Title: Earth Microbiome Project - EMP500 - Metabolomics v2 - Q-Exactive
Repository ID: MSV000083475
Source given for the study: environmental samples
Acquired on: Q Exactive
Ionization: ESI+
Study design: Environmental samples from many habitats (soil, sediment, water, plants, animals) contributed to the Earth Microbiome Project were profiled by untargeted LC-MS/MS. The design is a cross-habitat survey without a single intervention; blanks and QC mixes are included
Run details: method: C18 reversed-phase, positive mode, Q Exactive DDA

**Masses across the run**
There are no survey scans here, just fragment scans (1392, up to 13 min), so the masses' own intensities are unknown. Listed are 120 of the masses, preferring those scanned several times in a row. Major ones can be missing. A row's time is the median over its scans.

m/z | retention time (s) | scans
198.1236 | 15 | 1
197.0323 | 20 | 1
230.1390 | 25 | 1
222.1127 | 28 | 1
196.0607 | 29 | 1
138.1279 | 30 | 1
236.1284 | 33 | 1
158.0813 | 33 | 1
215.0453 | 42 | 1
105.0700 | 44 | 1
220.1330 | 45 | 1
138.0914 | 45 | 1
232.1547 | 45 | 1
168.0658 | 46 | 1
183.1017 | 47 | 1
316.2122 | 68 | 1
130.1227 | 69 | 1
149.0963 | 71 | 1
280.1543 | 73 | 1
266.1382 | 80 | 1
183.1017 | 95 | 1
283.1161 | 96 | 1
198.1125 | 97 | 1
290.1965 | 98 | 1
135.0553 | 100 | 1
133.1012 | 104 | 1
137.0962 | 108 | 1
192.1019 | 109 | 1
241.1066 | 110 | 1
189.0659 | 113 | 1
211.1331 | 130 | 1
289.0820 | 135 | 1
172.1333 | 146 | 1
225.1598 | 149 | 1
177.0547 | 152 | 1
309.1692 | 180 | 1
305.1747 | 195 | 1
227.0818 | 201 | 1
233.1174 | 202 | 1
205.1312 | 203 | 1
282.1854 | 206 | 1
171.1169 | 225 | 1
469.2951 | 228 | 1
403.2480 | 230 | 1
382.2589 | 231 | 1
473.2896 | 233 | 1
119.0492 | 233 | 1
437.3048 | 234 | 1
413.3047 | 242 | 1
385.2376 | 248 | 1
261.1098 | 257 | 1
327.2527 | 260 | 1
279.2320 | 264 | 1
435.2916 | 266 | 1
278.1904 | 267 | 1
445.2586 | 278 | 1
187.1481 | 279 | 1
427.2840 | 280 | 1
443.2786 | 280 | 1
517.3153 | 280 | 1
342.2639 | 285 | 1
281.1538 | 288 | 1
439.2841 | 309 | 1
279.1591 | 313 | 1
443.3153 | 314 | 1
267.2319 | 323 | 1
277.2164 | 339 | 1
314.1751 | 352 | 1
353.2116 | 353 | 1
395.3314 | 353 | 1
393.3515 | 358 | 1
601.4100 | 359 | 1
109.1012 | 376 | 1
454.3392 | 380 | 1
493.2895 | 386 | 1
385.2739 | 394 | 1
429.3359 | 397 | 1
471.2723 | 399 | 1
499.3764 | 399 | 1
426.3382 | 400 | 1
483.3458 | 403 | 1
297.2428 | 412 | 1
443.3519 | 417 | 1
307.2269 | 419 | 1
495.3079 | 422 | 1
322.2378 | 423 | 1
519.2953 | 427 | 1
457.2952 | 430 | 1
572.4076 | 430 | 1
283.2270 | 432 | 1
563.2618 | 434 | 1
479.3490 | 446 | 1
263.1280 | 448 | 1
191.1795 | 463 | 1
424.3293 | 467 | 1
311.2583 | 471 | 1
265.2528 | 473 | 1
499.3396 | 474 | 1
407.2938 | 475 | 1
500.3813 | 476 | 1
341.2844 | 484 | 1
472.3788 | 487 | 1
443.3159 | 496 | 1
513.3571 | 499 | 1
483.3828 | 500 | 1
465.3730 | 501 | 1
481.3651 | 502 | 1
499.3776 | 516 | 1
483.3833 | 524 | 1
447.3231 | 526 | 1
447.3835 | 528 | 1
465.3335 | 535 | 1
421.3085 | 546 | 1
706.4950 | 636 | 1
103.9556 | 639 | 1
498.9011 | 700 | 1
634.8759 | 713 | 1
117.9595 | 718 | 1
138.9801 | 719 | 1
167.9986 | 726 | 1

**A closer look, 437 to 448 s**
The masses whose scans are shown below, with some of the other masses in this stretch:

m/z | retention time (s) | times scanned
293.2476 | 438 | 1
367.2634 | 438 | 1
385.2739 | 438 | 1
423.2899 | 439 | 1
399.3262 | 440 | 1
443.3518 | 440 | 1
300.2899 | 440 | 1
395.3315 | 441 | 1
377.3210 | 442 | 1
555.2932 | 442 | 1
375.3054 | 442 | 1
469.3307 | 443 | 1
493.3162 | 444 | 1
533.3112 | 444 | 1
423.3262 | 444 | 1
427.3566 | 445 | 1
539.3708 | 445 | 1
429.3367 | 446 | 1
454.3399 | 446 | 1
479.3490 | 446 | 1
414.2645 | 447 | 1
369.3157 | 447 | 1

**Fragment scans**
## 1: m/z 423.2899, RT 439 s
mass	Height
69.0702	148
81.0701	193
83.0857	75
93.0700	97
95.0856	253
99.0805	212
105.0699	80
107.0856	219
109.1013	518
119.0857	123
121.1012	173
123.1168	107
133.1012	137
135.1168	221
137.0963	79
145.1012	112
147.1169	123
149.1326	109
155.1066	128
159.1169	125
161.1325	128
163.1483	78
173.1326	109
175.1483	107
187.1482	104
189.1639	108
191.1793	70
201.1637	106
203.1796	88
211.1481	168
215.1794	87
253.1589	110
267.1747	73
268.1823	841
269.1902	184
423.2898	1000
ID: Ion formula C28H39O3+; adduct and structure open. Confidence 0.93. Class: Steroids and steroid derivatives.
Annotated peaks: 69.0702 C5H9+; 81.0701 C6H9+; 83.0857 C6H11+; 93.0700 C7H9+; 95.0856 C7H11+; 99.0805 C6H11O+; 105.0699 C8H9+; 107.0856 C8H11+; 109.1013 C8H13+; 119.0857 C9H11+; 137.0963 C9H13O+; 155.1066 C9H15O2+; 163.1483 C12H19+; 189.1639 C14H21+; 191.1793 C14H23+; 201.1637 C15H21+; 203.1796 C15H23+; 211.1481 C16H19+; 215.1794 C16H23+; 253.1589 C18H21O+; 267.1747 C19H23O+; 268.1823 C19H24O+•; 269.1902 C19H25O+; 423.2898 precursor

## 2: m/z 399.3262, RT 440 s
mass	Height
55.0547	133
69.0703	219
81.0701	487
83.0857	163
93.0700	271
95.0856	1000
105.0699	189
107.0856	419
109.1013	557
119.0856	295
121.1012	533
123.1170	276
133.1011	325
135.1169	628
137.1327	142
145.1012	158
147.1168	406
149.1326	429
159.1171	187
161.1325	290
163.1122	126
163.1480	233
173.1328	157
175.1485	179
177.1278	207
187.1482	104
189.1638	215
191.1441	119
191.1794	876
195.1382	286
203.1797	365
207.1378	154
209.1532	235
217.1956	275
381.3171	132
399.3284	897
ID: Level 3: related to the [M+H-2H2O]+ ion of Obeticholic acid, CCC1C(O)C2C3CCC(C(C)CCC(=O)O)C3(C)CCC2C2(C)CCC(O)CC12, with +CH2 (+14.0157 Da). Ion formula C27H43O2+. Probably one more CH2 (methylated form or homolog); the site is not known.
Annotated peaks: 55.0547 C4H7+; 69.0703 C5H9+; 81.0701 C6H9+; 83.0857 C6H11+; 93.0700 C7H9+; 95.0856 C7H11+; 105.0699 C8H9+; 107.0856 C8H11+; 109.1013 C8H13+; 119.0856 C9H11+; 137.1327 C10H17+; 163.1122 C11H15O+; 163.1480 C12H19+; 177.1278 C12H17O+; 189.1638 C14H21+; 191.1441 C13H19O+; 191.1794 C14H23+; 195.1382 C12H19O2+; 203.1797 C15H23+; 207.1378 C13H19O2+; 209.1532 C13H21O2+; 217.1956 C16H25+; 399.3284 precursor

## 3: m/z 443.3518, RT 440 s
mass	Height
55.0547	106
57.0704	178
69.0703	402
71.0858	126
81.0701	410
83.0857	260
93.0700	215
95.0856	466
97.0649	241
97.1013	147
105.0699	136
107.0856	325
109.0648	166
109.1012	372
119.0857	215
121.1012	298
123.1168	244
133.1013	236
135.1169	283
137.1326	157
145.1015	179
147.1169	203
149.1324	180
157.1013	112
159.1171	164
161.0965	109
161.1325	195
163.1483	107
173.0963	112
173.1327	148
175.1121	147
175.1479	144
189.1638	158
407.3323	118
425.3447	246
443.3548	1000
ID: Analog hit: cholestan-6-oxo-3,5-diol (LMST01010126) | CC(C)CCCC(C)C1CCC2C3CC(=O)C4(O)CC(O)CCC4(C)C3CCC12C | [M+H-H2O]+ | delta +42.0106 | +C2H2O. Ion formula C29H47O3+. The scaffold is a hypothesis.
Annotated peaks: 55.0547 C4H7+; 57.0704 C4H9+; 69.0703 C5H9+; 71.0858 C5H11+; 81.0701 C6H9+; 83.0857 C6H11+; 93.0700 C7H9+; 95.0856 C7H11+; 97.0649 C6H9O+; 97.1013 C7H13+; 105.0699 C8H9+; 107.0856 C8H11+; 109.0648 C7H9O+; 109.1012 C8H13+; 119.0857 C9H11+; 161.0965 C11H13O+; 163.1483 C12H19+; 173.0963 C12H13O+; 175.1121 C12H15O+; 407.3323 C29H43O+; 443.3548 precursor

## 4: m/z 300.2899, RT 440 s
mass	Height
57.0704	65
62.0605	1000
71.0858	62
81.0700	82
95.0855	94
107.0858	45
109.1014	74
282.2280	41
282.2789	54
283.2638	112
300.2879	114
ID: [M+H]+ of NAE 16:0, C18H37NO2 (rule-based lipid annotation).
Annotated peaks: 57.0704 C4H9+; 62.0605 C2H8NO+; 71.0858 C5H11+; 81.0700 C6H9+; 95.0855 C7H11+; 107.0858 C8H11+; 109.1014 C8H13+; 282.2789 C18H36NO+; 283.2638 C18H35O2+; 300.2879 precursor

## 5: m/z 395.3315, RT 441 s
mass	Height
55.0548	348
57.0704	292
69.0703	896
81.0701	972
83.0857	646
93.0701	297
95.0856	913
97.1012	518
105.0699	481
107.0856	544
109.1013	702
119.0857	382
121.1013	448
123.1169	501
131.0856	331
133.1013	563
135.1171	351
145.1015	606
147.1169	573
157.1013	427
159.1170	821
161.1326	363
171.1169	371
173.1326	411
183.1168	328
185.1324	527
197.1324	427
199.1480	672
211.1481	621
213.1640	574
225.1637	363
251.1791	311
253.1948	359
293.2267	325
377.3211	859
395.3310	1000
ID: Ion formula C28H43O+; adduct and structure open. Confidence 1.00.
Annotated peaks: 55.0548 C4H7+; 57.0704 C4H9+; 69.0703 C5H9+; 81.0701 C6H9+; 83.0857 C6H11+; 93.0701 C7H9+; 95.0856 C7H11+; 97.1012 C7H13+; 105.0699 C8H9+; 107.0856 C8H11+; 109.1013 C8H13+; 119.0857 C9H11+; 183.1168 C14H15+; 185.1324 C14H17+; 197.1324 C15H17+; 199.1480 C15H19+; 211.1481 C16H19+; 213.1640 C16H21+; 225.1637 C17H21+; 251.1791 C19H23+; 253.1948 C19H25+; 293.2267 C22H29+; 377.3211 C28H41+; 395.3310 precursor
Chance of each structure: 0.04 ergosta-5,7,22,24(28)-tetraen-3beta-ol, C=C(C=CC(C)C1CCC2C3=CC=C4CC(O)CCC4(C)C3CCC21C)C(C)C as [M+H]+; 0.04 C=C(C)C(C)(O)C=CC(C)C1CCC2C(=CC=C3CC(O)CCC3C)CCCC21C as [M+H-H2O]+; 0.04 C=C1CCC(O)CC1=CC=C1CCCC2(C)C1CCC2C(C)CC=C(C)C(C)(C)O as [M+H-H2O]+; 0.88 other

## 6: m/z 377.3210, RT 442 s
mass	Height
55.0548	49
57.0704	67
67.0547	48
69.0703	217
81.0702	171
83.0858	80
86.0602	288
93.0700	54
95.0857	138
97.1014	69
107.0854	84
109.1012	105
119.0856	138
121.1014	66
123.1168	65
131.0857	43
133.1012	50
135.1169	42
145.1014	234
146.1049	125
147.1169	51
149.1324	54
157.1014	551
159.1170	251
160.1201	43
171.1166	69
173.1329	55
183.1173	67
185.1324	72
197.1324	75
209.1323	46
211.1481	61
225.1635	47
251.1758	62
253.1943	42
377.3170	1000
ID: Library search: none. No confident formula. By mass alone: 119.0856 C9H11+, 109.1012 C8H13+, 107.0854 C8H11+, 97.1014 C7H13+, 95.0857 C7H11+, 93.0700 C7H9+, 86.0602 C4H8NO+, 83.0858 C6H11+, 81.0702 C6H9+, 69.0703 C5H9+, 67.0547 C5H7+, 57.0704 C4H9+, 55.0548 C4H7+.

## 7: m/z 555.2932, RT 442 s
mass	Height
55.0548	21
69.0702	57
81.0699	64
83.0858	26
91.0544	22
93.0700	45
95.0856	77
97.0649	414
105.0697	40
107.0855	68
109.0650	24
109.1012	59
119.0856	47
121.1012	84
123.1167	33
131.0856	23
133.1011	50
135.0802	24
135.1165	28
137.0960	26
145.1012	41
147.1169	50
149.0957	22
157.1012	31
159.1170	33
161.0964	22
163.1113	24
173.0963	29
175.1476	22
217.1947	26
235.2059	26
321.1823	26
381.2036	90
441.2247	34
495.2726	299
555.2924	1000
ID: C30H44NaO8+; most likely C30H44O8 as [M+Na]+. No structure assigned. Confidence 0.99.
Annotated peaks: 55.0548 C4H7+; 69.0702 C5H9+; 81.0699 C6H9+; 83.0858 C6H11+; 91.0544 C7H7+; 93.0700 C7H9+; 95.0856 C7H11+; 97.0649 C6H9O+; 105.0697 C8H9+; 107.0855 C8H11+; 109.0650 C7H9O+; 109.1012 C8H13+; 119.0856 C9H11+; 135.0802 C9H11O+; 137.0960 C9H13O+; 149.0957 C10H13O+; 161.0964 C11H13O+; 163.1113 C11H15O+; 173.0963 C12H13O+; 217.1947 C16H25+; 235.2059 C16H27O+; 321.1823 C20H26NaO2+; 381.2036 C22H30NaO4+; 441.2247 C24H34NaO6+; 495.2726 C28H40NaO6+; 555.2924 precursor

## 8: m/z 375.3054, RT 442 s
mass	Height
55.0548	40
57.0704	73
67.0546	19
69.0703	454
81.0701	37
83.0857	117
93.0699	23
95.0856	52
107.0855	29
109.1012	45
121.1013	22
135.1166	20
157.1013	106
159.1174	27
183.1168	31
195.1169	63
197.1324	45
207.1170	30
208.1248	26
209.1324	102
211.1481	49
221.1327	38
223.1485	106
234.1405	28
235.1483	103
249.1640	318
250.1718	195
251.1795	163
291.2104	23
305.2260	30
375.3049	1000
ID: Ion formula C28H39+; adduct and structure open. Confidence 1.00.
Annotated peaks: 55.0548 C4H7+; 57.0704 C4H9+; 67.0546 C5H7+; 69.0703 C5H9+; 81.0701 C6H9+; 83.0857 C6H11+; 93.0699 C7H9+; 95.0856 C7H11+; 107.0855 C8H11+; 109.1012 C8H13+; 183.1168 C14H15+; 195.1169 C15H15+; 197.1324 C15H17+; 207.1170 C16H15+; 209.1324 C16H17+; 211.1481 C16H19+; 221.1327 C17H17+; 223.1485 C17H19+; 235.1483 C18H19+; 249.1640 C19H21+; 250.1718 C19H22+•; 251.1795 C19H23+; 291.2104 C22H27+; 305.2260 C23H29+; 375.3049 precursor

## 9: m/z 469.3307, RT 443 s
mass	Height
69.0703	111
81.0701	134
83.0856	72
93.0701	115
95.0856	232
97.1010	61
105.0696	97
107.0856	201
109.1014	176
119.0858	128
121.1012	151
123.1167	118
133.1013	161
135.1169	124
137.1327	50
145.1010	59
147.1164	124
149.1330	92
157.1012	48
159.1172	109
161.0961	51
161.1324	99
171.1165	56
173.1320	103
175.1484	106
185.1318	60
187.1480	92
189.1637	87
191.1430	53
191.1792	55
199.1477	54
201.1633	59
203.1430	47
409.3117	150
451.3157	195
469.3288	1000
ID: C30H45O4+; most likely C30H44O4 as [M+H]+. No structure assigned. Confidence 0.80. Class: Prenol lipids.
Annotated peaks: 69.0703 C5H9+; 81.0701 C6H9+; 83.0856 C6H11+; 93.0701 C7H9+; 95.0856 C7H11+; 97.1010 C7H13+; 105.0696 C8H9+; 107.0856 C8H11+; 109.1014 C8H13+; 119.0858 C9H11+; 137.1327 C10H17+; 161.0961 C11H13O+; 185.1318 C14H17+; 189.1637 C14H21+; 191.1430 C13H19O+; 191.1792 C14H23+; 199.1477 C15H19+; 201.1633 C15H21+; 203.1430 C14H19O+; 409.3117 C28H41O2+; 469.3288 precursor

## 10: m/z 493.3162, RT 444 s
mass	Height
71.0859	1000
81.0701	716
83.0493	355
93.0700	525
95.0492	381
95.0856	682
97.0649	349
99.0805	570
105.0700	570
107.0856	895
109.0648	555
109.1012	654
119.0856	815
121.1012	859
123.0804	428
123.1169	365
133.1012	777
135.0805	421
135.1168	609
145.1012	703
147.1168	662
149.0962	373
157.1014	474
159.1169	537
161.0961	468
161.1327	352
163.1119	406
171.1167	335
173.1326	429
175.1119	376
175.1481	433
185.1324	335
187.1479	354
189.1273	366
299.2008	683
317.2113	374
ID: Best ion formula, uncertain: C28H45O7+. Another ion of the same compound would help confirm this. Confidence 0.72.
Annotated peaks: 71.0859 C5H11+; 81.0701 C6H9+; 83.0493 C5H7O+; 93.0700 C7H9+; 95.0492 C6H7O+; 95.0856 C7H11+; 97.0649 C6H9O+; 99.0805 C6H11O+; 105.0700 C8H9+; 107.0856 C8H11+; 109.0648 C7H9O+; 109.1012 C8H13+; 119.0856 C9H11+; 123.0804 C8H11O+; 135.0805 C9H11O+; 149.0962 C10H13O+; 161.0961 C11H13O+; 163.1119 C11H15O+; 175.1119 C12H15O+; 185.1324 C14H17+; 189.1273 C13H17O+; 299.2008 C20H27O2+; 317.2113 C20H29O3+

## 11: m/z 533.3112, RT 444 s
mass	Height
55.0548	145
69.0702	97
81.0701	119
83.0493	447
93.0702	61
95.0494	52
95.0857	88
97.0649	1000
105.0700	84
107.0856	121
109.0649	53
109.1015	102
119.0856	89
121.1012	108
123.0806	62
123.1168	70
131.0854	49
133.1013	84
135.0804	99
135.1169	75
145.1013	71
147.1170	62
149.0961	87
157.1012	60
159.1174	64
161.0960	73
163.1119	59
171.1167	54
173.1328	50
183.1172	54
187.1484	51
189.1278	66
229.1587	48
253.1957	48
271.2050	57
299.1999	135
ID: Appears at about the same time as scan 7, and together they fit one molecule, C30H44O8, as [M+Na]+ there and [M+H]+ here. The ion is then C30H45O8+.
Annotated peaks: 55.0548 C4H7+; 69.0702 C5H9+; 81.0701 C6H9+; 83.0493 C5H7O+; 93.0702 C7H9+; 95.0494 C6H7O+; 95.0857 C7H11+; 97.0649 C6H9O+; 105.0700 C8H9+; 107.0856 C8H11+; 109.0649 C7H9O+; 109.1015 C8H13+; 119.0856 C9H11+; 123.0806 C8H11O+; 135.0804 C9H11O+; 149.0961 C10H13O+; 161.0960 C11H13O+; 163.1119 C11H15O+; 183.1172 C14H15+; 189.1278 C13H17O+; 229.1587 C16H21O+; 253.1957 C19H25+; 271.2050 C19H27O+; 299.1999 C20H27O2+

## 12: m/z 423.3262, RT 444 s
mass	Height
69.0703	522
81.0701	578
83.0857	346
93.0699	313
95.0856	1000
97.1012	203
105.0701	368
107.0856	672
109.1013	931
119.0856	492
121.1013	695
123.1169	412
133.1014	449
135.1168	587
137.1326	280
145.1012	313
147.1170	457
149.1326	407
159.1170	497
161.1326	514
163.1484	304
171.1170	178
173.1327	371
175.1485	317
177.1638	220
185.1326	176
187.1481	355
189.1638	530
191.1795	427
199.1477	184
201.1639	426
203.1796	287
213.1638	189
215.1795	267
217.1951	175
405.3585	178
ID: Ion formula C29H43O2+; adduct and structure open. Confidence 1.00. Class: Prenol lipids.
Annotated peaks: 69.0703 C5H9+; 81.0701 C6H9+; 83.0857 C6H11+; 93.0699 C7H9+; 95.0856 C7H11+; 97.1012 C7H13+; 105.0701 C8H9+; 107.0856 C8H11+; 109.1013 C8H13+; 119.0856 C9H11+; 137.1326 C10H17+; 163.1484 C12H19+; 177.1638 C13H21+; 185.1326 C14H17+; 189.1638 C14H21+; 191.1795 C14H23+; 199.1477 C15H19+; 201.1639 C15H21+; 203.1796 C15H23+; 213.1638 C16H21+; 215.1795 C16H23+; 217.1951 C16H25+

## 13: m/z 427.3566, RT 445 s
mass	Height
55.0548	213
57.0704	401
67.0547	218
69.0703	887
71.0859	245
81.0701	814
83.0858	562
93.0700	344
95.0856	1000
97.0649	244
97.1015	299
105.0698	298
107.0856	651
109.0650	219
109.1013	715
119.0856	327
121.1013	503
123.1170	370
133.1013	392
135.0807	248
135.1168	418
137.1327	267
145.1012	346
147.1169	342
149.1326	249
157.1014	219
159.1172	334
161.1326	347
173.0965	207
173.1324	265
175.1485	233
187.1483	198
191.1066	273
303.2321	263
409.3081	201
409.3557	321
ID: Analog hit: Protopanaxadiol | CC(C)=CCCC(C)(O)C1CCC2(C)C1C(O)CC1C3(C)CCC(O)C(C)(C)C3CCC12C | [M+H-H2O]+ | delta -16.0313 | -CH4. Ion formula C29H47O2+. The scaffold is a hypothesis.
Annotated peaks: 55.0548 C4H7+; 57.0704 C4H9+; 67.0547 C5H7+; 69.0703 C5H9+; 71.0859 C5H11+; 81.0701 C6H9+; 83.0858 C6H11+; 93.0700 C7H9+; 95.0856 C7H11+; 97.1015 C7H13+; 105.0698 C8H9+; 107.0856 C8H11+; 109.0650 C7H9O+; 109.1013 C8H13+; 119.0856 C9H11+; 137.1327 C10H17+

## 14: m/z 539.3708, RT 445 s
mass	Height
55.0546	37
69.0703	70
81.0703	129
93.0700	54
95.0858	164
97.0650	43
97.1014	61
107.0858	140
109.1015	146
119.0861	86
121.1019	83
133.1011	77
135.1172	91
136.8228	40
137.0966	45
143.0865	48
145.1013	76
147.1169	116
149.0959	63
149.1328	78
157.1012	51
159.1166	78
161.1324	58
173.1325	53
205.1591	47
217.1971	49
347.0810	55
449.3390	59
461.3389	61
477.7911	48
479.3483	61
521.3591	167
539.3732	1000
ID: C32H52NaO5+; most likely C32H52O5 as [M+Na]+. No structure assigned. Confidence 0.96.
Annotated peaks: 55.0546 C4H7+; 69.0703 C5H9+; 81.0703 C6H9+; 93.0700 C7H9+; 95.0858 C7H11+; 97.0650 C6H9O+; 97.1014 C7H13+; 107.0858 C8H11+; 109.1015 C8H13+; 119.0861 C9H11+; 137.0966 C9H13O+; 143.0865 C11H11+; 149.0959 C10H13O+; 205.1591 C14H21O+; 449.3390 C29H46NaO2+; 461.3389 C30H46NaO2+; 479.3483 C30H48NaO3+; 521.3591 C32H50NaO4+; 539.3732 precursor

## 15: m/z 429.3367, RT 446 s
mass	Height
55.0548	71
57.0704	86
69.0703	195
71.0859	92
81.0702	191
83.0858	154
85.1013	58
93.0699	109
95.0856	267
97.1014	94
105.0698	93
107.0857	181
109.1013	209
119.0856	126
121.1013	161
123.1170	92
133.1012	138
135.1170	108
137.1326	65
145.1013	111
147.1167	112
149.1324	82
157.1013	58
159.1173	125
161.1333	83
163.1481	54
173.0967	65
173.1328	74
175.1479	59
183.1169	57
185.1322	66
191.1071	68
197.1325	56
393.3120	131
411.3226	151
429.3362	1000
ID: Ion formula C28H45O3+; adduct and structure open. Confidence 1.00.
Annotated peaks: 55.0548 C4H7+; 57.0704 C4H9+; 69.0703 C5H9+; 71.0859 C5H11+; 81.0702 C6H9+; 83.0858 C6H11+; 85.1013 C6H13+; 93.0699 C7H9+; 95.0856 C7H11+; 97.1014 C7H13+; 105.0698 C8H9+; 107.0857 C8H11+; 109.1013 C8H13+; 119.0856 C9H11+; 137.1326 C10H17+; 163.1481 C12H19+; 173.0967 C12H13O+; 183.1169 C14H15+; 185.1322 C14H17+; 191.1071 C12H15O2+; 197.1325 C15H17+; 429.3362 precursor
Chance of each structure for C28H44O3 [M+H]+: 0.32 Ergosterol peroxide, CC(C)C(C)C=CC(C)C1CCC2C1(C)CCC1C23C=CC2(CC(O)CCC12C)OO3; 0.68 other

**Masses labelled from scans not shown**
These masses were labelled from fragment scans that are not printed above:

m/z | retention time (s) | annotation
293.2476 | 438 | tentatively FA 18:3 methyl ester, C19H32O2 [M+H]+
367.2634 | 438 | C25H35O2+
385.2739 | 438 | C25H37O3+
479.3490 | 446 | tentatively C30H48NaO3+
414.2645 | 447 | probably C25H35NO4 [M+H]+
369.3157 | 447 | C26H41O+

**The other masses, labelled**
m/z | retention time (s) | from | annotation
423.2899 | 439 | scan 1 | C28H39O3+
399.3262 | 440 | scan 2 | C27H43O2+
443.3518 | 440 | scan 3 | C29H47O3+
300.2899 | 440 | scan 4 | NAE 16:0, C18H37NO2 [M+H]+
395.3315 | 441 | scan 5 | C28H43O+
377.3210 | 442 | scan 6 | unknown
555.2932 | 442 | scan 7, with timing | probably [M+Na]+ of the molecule that gives 533.3112 (C30H44O8)
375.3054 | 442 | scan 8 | C28H39+
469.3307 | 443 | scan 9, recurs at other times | probably C30H44O4 [M+H]+ (perhaps background, or a peak's tail)
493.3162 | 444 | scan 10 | tentatively C28H45O7+
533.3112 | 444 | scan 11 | probably C30H44O8 [M+H]+
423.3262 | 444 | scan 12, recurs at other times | C29H43O2+ (perhaps background, or a peak's tail)
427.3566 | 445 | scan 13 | C29H47O2+
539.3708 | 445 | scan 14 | probably C32H52O5 [M+Na]+
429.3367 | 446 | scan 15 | C28H45O3+
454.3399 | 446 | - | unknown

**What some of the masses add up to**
- At 444 s, 2 masses probably come from one molecule, C30H44O8: 533.3112 [M+H]+ and 555.2932 [M+Na]+.